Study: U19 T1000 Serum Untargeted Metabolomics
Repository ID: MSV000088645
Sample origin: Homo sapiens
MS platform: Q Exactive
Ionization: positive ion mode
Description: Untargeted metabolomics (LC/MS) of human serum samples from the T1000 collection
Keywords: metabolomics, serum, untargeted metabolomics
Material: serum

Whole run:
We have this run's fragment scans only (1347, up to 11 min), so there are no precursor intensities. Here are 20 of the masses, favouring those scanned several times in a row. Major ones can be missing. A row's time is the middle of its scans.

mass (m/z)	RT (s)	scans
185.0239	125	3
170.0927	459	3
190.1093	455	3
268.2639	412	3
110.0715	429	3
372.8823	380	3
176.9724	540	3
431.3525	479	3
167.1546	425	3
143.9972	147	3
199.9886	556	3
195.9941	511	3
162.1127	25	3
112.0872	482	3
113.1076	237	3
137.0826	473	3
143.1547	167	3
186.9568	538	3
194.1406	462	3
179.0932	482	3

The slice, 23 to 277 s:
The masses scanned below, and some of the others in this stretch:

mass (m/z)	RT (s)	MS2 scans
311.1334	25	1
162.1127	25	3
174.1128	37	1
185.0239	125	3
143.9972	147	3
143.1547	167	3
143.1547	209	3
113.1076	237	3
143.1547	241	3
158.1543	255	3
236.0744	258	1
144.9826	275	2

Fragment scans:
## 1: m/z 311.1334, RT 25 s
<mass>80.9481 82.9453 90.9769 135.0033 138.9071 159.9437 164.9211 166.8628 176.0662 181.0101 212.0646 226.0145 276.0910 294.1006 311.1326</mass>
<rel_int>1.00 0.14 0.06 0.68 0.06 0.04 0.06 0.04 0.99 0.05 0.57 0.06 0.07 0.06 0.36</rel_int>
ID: Likely formula C11H20N4O5 ([M+Na]+, ion C11H20N4NaO5+). Another ion of the same compound would help confirm this. Confidence 0.93.
Peaks: 135.0033 C2H3N2O5+ (loss of C9H17N2Na) | 176.0662 C5H10N3O4+ (loss of C6H10NNaO) | 212.0646 C6H11N3NaO4+ (loss of C5H9NO) | 311.1326 C11H20N4NaO5+ precursor

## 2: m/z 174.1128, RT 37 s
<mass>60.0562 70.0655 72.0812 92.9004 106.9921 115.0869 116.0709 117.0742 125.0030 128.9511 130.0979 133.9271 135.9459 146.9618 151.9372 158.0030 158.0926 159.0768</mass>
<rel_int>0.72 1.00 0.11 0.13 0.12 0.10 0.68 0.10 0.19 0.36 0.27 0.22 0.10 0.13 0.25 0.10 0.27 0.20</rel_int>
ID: Likely formula C8H15NO3 ([M+H]+, ion C8H16NO3+).

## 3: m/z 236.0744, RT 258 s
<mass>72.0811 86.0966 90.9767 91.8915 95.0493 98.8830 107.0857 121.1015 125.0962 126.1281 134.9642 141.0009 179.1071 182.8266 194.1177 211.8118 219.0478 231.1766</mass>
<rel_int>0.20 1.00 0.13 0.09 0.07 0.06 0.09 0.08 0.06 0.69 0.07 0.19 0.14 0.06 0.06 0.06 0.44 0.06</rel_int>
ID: Ion formula C12H14NO2S+; adduct and structure open.

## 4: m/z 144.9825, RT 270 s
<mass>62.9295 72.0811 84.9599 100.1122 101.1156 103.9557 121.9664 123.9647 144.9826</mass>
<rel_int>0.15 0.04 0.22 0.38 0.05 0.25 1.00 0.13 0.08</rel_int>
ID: Reads as inorganic or metal-containing ion. Confidence 0.80.

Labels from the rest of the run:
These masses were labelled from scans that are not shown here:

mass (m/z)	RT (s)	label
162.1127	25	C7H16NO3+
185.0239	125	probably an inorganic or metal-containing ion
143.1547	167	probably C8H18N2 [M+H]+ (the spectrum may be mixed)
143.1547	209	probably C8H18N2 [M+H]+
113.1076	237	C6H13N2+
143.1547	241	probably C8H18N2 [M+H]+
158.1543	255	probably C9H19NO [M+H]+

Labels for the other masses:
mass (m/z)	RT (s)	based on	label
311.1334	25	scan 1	probably C11H20N4O5 [M+Na]+
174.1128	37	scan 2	probably C8H15NO3 [M+H]+
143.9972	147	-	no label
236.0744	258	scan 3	probably C12H14NO2S+
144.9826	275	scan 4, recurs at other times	probably an inorganic or metal-containing ion (perhaps background, or a peak's tail)